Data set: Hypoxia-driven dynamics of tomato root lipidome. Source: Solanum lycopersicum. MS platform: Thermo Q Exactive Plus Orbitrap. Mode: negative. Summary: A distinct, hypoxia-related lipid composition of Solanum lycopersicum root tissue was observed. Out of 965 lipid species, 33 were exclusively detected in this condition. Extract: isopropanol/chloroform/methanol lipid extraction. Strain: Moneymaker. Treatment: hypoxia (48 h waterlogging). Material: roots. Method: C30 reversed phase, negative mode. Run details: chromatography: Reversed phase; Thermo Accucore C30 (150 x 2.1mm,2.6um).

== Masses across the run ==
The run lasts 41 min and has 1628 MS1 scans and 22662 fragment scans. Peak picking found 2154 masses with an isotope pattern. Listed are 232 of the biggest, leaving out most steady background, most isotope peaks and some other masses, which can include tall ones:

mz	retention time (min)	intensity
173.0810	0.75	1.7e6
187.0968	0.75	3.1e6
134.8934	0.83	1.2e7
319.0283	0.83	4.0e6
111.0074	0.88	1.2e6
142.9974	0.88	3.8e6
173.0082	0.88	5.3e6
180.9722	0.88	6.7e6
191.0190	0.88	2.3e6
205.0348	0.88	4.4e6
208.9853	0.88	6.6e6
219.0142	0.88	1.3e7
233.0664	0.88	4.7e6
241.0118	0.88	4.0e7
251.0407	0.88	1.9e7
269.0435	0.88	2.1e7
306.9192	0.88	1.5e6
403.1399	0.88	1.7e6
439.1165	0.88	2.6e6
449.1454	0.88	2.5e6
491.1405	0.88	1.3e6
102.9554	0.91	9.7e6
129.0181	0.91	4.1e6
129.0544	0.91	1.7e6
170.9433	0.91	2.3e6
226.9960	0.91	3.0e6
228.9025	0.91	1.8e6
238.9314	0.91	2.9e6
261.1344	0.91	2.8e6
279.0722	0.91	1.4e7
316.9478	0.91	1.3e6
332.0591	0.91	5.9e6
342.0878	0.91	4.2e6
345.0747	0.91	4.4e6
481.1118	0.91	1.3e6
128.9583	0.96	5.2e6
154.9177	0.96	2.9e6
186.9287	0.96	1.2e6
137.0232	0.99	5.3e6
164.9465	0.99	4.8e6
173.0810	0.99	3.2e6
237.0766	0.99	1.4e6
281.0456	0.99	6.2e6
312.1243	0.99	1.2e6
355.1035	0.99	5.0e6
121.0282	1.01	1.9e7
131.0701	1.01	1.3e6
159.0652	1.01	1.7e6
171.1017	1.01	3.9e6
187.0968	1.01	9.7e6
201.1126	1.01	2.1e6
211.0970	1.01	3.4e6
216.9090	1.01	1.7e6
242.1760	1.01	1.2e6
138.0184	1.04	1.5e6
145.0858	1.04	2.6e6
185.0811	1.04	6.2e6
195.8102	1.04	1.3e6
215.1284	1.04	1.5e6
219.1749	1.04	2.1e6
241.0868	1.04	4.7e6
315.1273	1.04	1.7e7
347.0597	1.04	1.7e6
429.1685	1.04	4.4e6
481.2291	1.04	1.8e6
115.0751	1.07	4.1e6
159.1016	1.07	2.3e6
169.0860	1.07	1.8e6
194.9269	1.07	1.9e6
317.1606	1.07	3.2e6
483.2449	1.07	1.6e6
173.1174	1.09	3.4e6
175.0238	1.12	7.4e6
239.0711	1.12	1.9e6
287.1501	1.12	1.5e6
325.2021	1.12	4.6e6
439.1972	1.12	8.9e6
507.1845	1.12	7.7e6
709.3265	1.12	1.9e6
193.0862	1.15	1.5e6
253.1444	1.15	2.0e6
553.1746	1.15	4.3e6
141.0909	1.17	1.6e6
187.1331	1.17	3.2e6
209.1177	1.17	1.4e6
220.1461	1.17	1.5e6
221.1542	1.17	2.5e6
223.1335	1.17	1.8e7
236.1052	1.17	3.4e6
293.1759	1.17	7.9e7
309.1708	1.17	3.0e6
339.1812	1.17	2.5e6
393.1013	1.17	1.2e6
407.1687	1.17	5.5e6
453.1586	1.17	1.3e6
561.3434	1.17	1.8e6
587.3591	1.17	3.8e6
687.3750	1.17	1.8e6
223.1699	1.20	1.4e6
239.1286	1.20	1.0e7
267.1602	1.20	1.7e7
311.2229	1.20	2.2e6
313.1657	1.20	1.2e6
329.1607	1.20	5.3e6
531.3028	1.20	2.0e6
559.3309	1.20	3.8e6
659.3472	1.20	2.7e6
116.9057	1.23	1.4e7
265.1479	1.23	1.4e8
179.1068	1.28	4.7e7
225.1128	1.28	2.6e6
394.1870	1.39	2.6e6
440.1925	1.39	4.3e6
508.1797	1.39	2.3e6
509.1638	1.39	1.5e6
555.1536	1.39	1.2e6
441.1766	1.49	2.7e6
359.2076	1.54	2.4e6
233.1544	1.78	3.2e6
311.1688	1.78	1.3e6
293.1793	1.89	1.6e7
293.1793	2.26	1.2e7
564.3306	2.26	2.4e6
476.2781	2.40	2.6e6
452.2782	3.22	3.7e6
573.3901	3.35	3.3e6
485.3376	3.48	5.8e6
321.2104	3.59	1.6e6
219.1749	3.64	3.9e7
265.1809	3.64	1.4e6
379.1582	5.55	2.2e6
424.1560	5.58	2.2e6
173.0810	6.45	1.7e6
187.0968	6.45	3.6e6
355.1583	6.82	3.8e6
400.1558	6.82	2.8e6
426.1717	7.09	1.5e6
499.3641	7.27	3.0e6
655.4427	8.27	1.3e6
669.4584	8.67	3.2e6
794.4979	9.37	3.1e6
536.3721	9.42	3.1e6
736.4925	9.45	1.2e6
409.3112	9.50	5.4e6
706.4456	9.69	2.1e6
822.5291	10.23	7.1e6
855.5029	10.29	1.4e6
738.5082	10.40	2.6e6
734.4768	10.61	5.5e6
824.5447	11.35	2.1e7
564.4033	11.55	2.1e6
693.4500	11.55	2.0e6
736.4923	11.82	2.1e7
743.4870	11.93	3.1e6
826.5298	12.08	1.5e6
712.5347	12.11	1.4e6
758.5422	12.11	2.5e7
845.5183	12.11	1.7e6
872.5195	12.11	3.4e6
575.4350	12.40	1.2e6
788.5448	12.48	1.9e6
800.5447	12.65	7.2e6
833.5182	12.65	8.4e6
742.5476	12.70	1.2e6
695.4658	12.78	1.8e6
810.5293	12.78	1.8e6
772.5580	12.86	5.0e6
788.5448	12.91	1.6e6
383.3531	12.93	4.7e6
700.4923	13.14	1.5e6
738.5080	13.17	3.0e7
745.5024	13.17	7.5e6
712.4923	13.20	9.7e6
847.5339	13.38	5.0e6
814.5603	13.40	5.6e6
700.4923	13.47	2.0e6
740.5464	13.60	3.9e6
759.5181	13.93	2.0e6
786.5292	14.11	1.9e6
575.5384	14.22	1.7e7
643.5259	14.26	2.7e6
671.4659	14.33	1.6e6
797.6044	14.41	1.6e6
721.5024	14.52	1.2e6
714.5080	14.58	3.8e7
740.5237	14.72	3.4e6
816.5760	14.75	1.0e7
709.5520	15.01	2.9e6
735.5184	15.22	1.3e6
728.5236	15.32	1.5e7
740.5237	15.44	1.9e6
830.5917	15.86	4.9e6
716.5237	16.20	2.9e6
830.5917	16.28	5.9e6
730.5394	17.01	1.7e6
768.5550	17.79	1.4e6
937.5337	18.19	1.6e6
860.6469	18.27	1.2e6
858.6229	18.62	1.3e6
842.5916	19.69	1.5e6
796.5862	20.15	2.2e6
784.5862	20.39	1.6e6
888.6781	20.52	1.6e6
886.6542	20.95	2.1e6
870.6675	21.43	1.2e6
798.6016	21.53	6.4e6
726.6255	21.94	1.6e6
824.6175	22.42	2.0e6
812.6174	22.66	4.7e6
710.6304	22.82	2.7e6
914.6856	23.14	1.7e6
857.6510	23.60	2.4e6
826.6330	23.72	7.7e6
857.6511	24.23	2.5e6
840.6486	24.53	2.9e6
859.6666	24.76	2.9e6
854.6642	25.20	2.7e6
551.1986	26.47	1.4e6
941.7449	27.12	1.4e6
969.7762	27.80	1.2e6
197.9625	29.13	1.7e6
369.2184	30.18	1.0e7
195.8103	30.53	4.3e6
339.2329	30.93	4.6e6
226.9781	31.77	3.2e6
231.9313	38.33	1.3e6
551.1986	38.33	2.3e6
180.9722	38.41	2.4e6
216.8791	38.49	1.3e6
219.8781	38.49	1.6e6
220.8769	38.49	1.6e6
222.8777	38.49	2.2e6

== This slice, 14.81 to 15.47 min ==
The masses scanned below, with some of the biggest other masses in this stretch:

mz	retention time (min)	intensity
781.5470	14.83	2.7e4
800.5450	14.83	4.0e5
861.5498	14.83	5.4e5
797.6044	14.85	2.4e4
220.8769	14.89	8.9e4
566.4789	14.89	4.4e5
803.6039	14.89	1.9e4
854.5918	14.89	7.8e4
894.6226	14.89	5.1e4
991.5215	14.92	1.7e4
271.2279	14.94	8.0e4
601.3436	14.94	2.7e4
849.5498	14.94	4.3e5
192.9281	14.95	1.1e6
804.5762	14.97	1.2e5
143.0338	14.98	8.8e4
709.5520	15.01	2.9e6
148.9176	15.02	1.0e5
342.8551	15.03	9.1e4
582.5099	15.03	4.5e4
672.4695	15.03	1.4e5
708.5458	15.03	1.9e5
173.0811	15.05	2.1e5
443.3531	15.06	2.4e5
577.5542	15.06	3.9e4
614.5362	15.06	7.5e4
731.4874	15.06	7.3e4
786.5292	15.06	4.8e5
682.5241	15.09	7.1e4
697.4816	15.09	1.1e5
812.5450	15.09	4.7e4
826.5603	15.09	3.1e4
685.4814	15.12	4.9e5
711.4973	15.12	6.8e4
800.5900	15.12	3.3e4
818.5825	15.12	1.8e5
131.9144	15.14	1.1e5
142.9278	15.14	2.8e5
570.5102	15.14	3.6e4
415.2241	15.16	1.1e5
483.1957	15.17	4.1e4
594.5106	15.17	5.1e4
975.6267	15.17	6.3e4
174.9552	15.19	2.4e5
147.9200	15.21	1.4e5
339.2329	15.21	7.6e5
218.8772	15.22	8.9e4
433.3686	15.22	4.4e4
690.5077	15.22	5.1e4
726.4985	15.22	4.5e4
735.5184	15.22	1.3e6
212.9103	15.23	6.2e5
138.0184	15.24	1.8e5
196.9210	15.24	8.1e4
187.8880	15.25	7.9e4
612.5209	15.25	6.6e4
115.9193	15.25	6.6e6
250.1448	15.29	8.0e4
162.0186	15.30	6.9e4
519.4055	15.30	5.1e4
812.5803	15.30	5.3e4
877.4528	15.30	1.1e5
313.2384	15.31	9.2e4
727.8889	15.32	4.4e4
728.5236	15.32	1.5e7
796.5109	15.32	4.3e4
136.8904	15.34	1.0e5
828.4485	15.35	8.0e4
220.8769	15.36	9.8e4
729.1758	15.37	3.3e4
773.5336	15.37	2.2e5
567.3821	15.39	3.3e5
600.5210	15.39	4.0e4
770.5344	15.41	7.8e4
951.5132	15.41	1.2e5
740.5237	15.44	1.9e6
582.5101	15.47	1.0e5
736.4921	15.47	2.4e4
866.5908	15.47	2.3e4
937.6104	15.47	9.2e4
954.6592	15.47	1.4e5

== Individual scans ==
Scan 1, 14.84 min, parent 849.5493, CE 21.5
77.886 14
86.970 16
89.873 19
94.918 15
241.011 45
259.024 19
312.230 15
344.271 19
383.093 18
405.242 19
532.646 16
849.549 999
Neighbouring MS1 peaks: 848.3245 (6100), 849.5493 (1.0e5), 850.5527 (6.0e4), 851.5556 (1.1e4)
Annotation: Tentatively the lipid PI 35:1 (C44H83O13P, [M-H]-). (p = 0.63).
Peak formulas, by exact mass: m/z 849.549 C44H82O13P- (precursor); m/z 344.271 C23H36O2-•; m/z 259.024 C13H7O6-; m/z 241.011 C6H10O8P-

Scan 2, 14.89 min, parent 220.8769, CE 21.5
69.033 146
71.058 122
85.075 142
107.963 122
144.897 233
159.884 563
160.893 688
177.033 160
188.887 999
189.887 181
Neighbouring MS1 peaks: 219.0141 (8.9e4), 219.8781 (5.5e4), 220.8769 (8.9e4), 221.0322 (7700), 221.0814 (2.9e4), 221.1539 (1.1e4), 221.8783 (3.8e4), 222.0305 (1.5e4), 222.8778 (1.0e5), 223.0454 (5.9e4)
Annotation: Reads as inorganic or metal-containing ion. (p = 0.80)

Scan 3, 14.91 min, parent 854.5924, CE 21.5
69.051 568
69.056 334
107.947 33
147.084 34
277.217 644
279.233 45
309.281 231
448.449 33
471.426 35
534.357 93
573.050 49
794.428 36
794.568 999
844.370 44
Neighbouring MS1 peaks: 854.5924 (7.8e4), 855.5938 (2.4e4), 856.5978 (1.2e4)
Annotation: Lipid: PC 18:3_20:1 (C46H84NO8P, [M+HCOO]-). Double-bond positions are not determined.
Peak formulas, by exact mass: m/z 794.568 C45H81NO8P-; m/z 534.357 C27H53NO7P-; m/z 279.233 C18H31O2-; m/z 277.217 C18H29O2-

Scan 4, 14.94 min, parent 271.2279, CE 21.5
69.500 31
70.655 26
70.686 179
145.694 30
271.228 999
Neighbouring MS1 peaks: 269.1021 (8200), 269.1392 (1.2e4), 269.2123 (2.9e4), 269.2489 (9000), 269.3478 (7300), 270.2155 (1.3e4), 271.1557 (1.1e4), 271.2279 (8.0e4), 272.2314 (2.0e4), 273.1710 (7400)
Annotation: Tentative composition C16H31O3-. This scan alone may not settle the call.

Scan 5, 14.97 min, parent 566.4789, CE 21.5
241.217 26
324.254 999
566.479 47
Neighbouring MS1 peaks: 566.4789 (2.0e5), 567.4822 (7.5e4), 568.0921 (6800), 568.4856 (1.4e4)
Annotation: Ion C34H64NO5-, likely [M-H]- of C34H65NO5; structure open. (p = 1.00). Class: Carboxylic acids and derivatives.
Possible structures for C34H65NO5 [M-H]- (probability): CC(C)CCCCCCCCCCCC(=O)OC(CCCCCCCCCCCC(C)C)CC(=O)NCC(=O)O, p=0.46; NAGly 15:0/17:0, CCCCCCCCCCCCCCC(=O)OC(CCCCCCCC)CCCCCCCC(=O)NCC(=O)O, p=0.08; not listed, p=0.46
Peak formulas, by exact mass: m/z 566.479 C34H64NO5- (precursor); m/z 324.254 C19H34NO3-

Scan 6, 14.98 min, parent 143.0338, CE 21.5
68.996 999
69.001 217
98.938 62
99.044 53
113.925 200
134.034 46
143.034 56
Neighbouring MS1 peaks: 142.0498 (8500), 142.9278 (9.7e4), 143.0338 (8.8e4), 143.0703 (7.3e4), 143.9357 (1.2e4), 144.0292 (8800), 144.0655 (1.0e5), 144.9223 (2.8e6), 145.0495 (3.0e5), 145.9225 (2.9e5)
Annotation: Reads as inorganic or metal-containing ion. This scan alone may not settle the call. (p = 0.78) The spectrum may be mixed.

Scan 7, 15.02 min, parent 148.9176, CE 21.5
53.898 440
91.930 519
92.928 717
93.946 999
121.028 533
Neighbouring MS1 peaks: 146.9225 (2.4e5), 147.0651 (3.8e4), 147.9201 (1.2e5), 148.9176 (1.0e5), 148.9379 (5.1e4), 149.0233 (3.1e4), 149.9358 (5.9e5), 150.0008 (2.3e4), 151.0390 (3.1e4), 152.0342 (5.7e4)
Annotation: Reads as inorganic or metal-containing ion. (p = 0.65)

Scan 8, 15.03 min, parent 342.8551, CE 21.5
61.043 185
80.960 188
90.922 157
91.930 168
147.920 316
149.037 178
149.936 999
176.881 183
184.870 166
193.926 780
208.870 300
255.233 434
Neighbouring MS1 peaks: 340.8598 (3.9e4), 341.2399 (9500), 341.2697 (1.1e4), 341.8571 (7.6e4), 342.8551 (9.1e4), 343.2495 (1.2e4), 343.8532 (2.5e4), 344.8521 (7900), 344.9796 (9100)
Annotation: Reads as inorganic or metal-containing ion. (p = 0.80)

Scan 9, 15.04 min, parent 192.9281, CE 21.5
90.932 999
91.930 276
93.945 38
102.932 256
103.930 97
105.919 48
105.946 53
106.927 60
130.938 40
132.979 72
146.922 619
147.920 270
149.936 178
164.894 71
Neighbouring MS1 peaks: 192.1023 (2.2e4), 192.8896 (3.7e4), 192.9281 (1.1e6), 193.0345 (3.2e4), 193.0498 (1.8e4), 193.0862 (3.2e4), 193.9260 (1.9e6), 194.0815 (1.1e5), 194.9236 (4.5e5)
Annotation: Reads as inorganic or metal-containing ion. (p = 0.80)

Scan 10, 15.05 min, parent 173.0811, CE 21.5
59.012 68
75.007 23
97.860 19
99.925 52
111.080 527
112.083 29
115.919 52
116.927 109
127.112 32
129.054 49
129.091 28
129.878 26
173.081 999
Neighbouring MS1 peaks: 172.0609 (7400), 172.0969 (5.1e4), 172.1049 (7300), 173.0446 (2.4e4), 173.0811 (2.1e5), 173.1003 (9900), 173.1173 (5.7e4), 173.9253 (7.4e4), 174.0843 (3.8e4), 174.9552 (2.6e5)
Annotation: Reads as inorganic or metal-containing ion. This scan alone may not settle the call. (p = 0.78)

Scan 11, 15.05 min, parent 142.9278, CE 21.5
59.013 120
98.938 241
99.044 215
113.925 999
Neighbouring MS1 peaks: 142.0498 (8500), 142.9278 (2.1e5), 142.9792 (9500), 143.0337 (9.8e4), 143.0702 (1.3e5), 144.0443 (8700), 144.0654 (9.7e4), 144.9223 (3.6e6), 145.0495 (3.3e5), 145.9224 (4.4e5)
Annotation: Reads as inorganic or metal-containing ion. (p = 0.80) The spectrum may be mixed.

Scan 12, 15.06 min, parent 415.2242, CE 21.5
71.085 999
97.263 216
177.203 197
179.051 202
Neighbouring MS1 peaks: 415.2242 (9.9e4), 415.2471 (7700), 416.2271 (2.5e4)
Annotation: Tentative composition C23H31N2O5-. This scan alone may not settle the call. Some main peaks are unassigned, so the spectrum may be mixed.

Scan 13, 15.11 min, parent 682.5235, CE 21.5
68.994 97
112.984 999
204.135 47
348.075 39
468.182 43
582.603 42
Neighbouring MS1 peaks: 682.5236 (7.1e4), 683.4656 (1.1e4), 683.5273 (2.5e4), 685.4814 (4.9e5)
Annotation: Tentative composition C37H73NNaO8-. This ion alone may not settle the call.

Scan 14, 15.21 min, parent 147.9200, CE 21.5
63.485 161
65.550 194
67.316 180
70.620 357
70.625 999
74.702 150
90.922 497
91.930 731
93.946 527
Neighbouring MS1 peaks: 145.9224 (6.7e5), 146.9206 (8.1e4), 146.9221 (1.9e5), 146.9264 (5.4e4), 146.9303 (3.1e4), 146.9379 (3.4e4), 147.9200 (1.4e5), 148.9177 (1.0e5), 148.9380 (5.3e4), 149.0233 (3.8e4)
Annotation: Reads as inorganic or metal-containing ion. This scan alone may not settle the call. (p = 0.78)

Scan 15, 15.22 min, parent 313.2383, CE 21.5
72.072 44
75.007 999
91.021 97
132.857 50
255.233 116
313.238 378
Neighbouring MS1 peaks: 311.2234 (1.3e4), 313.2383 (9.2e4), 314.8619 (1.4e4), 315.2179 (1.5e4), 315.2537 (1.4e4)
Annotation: Ion C18H33O4-, likely [M-H]- of C18H34O4; structure open. Some main peaks are unassigned, so the spectrum may be mixed.

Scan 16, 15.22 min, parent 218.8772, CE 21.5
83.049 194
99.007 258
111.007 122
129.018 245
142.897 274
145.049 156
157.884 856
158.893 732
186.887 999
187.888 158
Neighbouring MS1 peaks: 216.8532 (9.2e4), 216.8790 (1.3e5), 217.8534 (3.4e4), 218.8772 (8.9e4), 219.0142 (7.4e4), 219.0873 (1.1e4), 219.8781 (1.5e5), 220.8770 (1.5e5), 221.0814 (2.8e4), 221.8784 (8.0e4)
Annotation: Reads as inorganic or metal-containing ion. (p = 0.80)

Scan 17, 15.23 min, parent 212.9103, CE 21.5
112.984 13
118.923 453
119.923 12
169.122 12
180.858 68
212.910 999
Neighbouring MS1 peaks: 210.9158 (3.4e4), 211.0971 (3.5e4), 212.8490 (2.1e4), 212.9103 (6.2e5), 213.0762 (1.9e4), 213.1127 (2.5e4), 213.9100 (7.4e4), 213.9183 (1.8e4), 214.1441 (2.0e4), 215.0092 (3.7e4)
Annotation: Reads as inorganic or metal-containing ion. (p = 0.80)

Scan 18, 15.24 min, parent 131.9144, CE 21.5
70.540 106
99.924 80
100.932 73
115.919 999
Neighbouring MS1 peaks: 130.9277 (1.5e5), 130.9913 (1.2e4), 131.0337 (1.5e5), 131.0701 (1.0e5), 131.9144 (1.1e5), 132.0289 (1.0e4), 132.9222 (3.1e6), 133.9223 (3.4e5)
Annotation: Reads as inorganic or metal-containing ion. This scan alone may not settle the call. (p = 0.78)

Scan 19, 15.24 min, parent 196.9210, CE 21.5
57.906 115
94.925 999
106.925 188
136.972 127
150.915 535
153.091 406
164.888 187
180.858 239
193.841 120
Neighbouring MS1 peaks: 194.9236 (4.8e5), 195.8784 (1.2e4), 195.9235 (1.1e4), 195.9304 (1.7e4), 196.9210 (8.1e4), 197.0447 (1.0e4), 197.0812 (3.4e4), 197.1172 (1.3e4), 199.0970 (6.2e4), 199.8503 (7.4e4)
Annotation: Reads as inorganic or metal-containing ion. (p = 0.80)

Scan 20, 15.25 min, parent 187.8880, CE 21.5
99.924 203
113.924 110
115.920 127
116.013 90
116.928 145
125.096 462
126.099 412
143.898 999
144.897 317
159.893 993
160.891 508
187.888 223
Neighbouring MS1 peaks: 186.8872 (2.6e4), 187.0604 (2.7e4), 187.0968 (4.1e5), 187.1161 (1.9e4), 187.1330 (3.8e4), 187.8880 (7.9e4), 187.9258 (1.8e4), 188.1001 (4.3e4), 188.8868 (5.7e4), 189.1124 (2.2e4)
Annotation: Reads as inorganic or metal-containing ion. (p = 0.80)

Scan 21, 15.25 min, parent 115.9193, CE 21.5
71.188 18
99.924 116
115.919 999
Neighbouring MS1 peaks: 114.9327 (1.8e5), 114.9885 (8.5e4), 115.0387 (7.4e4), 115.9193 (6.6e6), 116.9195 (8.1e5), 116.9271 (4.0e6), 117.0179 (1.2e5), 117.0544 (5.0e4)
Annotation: Reads as inorganic or metal-containing ion. This scan alone may not settle the call. (p = 0.78)

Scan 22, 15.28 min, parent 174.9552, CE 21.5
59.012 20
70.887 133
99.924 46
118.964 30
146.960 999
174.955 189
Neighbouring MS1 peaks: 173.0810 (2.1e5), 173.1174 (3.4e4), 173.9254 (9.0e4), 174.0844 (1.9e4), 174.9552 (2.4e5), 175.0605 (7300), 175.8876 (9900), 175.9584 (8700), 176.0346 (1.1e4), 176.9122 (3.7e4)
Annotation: Reads as inorganic or metal-containing ion. This scan alone may not settle the call. (p = 0.78)

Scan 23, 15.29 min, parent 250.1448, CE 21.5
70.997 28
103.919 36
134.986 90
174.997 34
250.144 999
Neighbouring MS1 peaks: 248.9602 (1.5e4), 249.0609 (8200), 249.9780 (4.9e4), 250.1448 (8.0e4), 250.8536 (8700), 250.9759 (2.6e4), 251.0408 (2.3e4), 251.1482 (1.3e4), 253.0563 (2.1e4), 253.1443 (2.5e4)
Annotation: Reads as inorganic or metal-containing ion. This scan alone may not settle the call. (p = 0.78)

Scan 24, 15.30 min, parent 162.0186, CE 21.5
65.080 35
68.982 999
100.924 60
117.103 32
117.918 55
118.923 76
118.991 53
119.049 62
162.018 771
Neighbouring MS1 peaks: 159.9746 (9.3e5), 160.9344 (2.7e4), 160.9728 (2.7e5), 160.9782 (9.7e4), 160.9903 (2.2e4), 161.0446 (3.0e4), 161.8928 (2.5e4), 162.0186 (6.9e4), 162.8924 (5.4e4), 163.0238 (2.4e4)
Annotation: Reads as inorganic or metal-containing ion. (p = 0.80)

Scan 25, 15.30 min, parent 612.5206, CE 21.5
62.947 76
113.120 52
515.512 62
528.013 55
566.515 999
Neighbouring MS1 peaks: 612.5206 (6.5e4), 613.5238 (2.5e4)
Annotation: Ion formula C36H70NO6-; adduct and structure open. (p = 0.97).
Peak formulas, by exact mass: m/z 566.515 C35H68NO4-

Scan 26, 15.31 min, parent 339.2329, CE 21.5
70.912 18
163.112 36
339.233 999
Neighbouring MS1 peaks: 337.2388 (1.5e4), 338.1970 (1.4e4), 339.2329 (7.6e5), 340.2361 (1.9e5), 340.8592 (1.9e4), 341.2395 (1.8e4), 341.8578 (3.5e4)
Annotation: Ion formula C23H31O2-; adduct and structure open. This scan alone may not settle the call.

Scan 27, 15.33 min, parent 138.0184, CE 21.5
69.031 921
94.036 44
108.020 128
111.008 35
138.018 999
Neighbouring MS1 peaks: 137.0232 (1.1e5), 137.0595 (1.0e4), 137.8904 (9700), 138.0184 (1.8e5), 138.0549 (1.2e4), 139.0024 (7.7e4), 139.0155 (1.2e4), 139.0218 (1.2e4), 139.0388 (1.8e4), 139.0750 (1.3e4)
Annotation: Reads as inorganic or metal-containing ion. This scan alone may not settle the call. (p = 0.78)

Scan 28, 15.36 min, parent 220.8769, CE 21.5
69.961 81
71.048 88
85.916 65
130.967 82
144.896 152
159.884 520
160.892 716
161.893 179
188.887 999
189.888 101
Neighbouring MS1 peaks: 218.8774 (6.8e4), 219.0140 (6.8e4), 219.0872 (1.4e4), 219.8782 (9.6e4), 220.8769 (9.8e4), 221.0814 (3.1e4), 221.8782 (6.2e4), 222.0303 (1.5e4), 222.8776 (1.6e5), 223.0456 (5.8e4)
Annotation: Reads as inorganic or metal-containing ion. (p = 0.80)

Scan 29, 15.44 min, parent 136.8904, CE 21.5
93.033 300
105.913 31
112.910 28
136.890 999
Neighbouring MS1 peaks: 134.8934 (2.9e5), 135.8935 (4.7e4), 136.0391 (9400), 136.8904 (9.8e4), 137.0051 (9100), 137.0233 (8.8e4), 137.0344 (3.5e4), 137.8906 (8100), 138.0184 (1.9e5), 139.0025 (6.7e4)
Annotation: Reads as inorganic or metal-containing ion. This scan alone may not settle the call. (p = 0.78) The spectrum may be mixed.

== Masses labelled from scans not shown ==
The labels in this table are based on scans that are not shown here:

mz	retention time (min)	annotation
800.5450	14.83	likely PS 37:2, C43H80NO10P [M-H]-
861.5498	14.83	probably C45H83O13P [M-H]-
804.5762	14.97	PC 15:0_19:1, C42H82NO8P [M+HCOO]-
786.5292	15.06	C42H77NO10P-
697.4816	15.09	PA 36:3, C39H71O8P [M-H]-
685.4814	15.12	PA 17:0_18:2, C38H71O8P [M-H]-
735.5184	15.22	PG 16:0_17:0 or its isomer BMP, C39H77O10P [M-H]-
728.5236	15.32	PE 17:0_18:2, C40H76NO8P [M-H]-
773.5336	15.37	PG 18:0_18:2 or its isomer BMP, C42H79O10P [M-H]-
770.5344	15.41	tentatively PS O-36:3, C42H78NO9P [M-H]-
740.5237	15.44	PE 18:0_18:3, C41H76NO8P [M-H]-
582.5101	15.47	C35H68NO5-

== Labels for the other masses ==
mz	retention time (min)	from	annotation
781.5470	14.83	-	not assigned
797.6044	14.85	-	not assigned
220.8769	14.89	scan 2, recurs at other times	probably an inorganic or metal-containing ion (perhaps background, or a peak's tail)
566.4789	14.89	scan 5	probably C34H65NO5 [M-H]-
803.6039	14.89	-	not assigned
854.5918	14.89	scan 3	PC 18:3_20:1, C46H84NO8P [M+HCOO]-
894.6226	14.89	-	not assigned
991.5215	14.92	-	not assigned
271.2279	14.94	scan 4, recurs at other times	tentatively C16H31O3- (perhaps background, or a peak's tail)
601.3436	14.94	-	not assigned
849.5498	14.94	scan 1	tentatively PI 35:1, C44H83O13P [M-H]-
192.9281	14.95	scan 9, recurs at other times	probably an inorganic or metal-containing ion (perhaps background, or a peak's tail)
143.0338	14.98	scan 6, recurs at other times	probably an inorganic or metal-containing ion (perhaps background, or a peak's tail)
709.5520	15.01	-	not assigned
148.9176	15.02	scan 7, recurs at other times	probably an inorganic or metal-containing ion (perhaps background, or a peak's tail)
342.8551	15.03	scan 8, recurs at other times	probably an inorganic or metal-containing ion (perhaps background, or a peak's tail)
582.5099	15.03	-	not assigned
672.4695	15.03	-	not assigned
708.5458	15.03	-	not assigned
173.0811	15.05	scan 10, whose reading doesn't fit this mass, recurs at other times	not assigned (perhaps background, or a peak's tail)
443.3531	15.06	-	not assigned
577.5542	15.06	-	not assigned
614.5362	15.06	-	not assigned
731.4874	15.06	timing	probably [M+HCOO]- of the molecule that gives 685.4814 (PA 17:0_18:2)
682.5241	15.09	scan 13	tentatively C37H73NNaO8-
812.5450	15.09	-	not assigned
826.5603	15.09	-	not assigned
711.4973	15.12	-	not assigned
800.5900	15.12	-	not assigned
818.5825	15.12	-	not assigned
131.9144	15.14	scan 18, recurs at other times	probably an inorganic or metal-containing ion (perhaps background, or a peak's tail)
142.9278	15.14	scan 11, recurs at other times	probably an inorganic or metal-containing ion (perhaps background, or a peak's tail)
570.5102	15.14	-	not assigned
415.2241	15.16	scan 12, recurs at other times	tentatively C23H31N2O5- (the spectrum may be mixed) (perhaps background, or a peak's tail)
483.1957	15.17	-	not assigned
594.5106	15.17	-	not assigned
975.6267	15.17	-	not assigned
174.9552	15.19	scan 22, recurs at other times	probably an inorganic or metal-containing ion (perhaps background, or a peak's tail)
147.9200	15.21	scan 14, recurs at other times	probably an inorganic or metal-containing ion (perhaps background, or a peak's tail)
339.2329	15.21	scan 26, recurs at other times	probably C23H31O2- (perhaps background, or a peak's tail)
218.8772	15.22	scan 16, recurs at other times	probably an inorganic or metal-containing ion (perhaps background, or a peak's tail)
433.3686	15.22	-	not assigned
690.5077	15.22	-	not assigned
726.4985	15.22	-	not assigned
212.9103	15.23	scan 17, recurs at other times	probably an inorganic or metal-containing ion (perhaps background, or a peak's tail)
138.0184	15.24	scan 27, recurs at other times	probably an inorganic or metal-containing ion (perhaps background, or a peak's tail)
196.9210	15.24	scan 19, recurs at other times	probably an inorganic or metal-containing ion (perhaps background, or a peak's tail)
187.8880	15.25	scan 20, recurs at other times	probably an inorganic or metal-containing ion (perhaps background, or a peak's tail)
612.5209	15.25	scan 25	C36H70NO6-
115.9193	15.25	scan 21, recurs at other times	probably an inorganic or metal-containing ion (perhaps background, or a peak's tail)
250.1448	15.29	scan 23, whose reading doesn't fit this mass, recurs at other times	not assigned (perhaps background, or a peak's tail)
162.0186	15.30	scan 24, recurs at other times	probably an inorganic or metal-containing ion (perhaps background, or a peak's tail)
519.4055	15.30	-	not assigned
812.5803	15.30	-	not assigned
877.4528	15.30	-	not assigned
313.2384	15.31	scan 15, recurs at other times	probably C18H34O4 [M-H]- (the spectrum may be mixed) (perhaps background, or a peak's tail)
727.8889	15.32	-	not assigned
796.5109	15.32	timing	probably [M-H+HCOONa]- of the molecule that gives 728.5236 (PE 17:0_18:2)
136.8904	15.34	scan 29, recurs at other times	probably an inorganic or metal-containing ion (perhaps background, or a peak's tail)
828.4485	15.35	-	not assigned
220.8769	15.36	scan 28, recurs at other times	probably an inorganic or metal-containing ion (perhaps background, or a peak's tail)
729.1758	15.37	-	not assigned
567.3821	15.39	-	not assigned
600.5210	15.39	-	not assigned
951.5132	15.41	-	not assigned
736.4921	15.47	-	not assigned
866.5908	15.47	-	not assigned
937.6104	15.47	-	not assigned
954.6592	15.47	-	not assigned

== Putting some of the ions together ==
- At 15.12 min, 2 masses probably come from one molecule, PA 17:0_18:2 (C38H71O8P): 685.4814 [M-H]- and 731.4874 [M+HCOO]-.
- At 15.32 min, 2 masses probably come from one molecule, PE 17:0_18:2 (C40H76NO8P): 728.5236 [M-H]- and 796.5109 [M-H+HCOONa]-.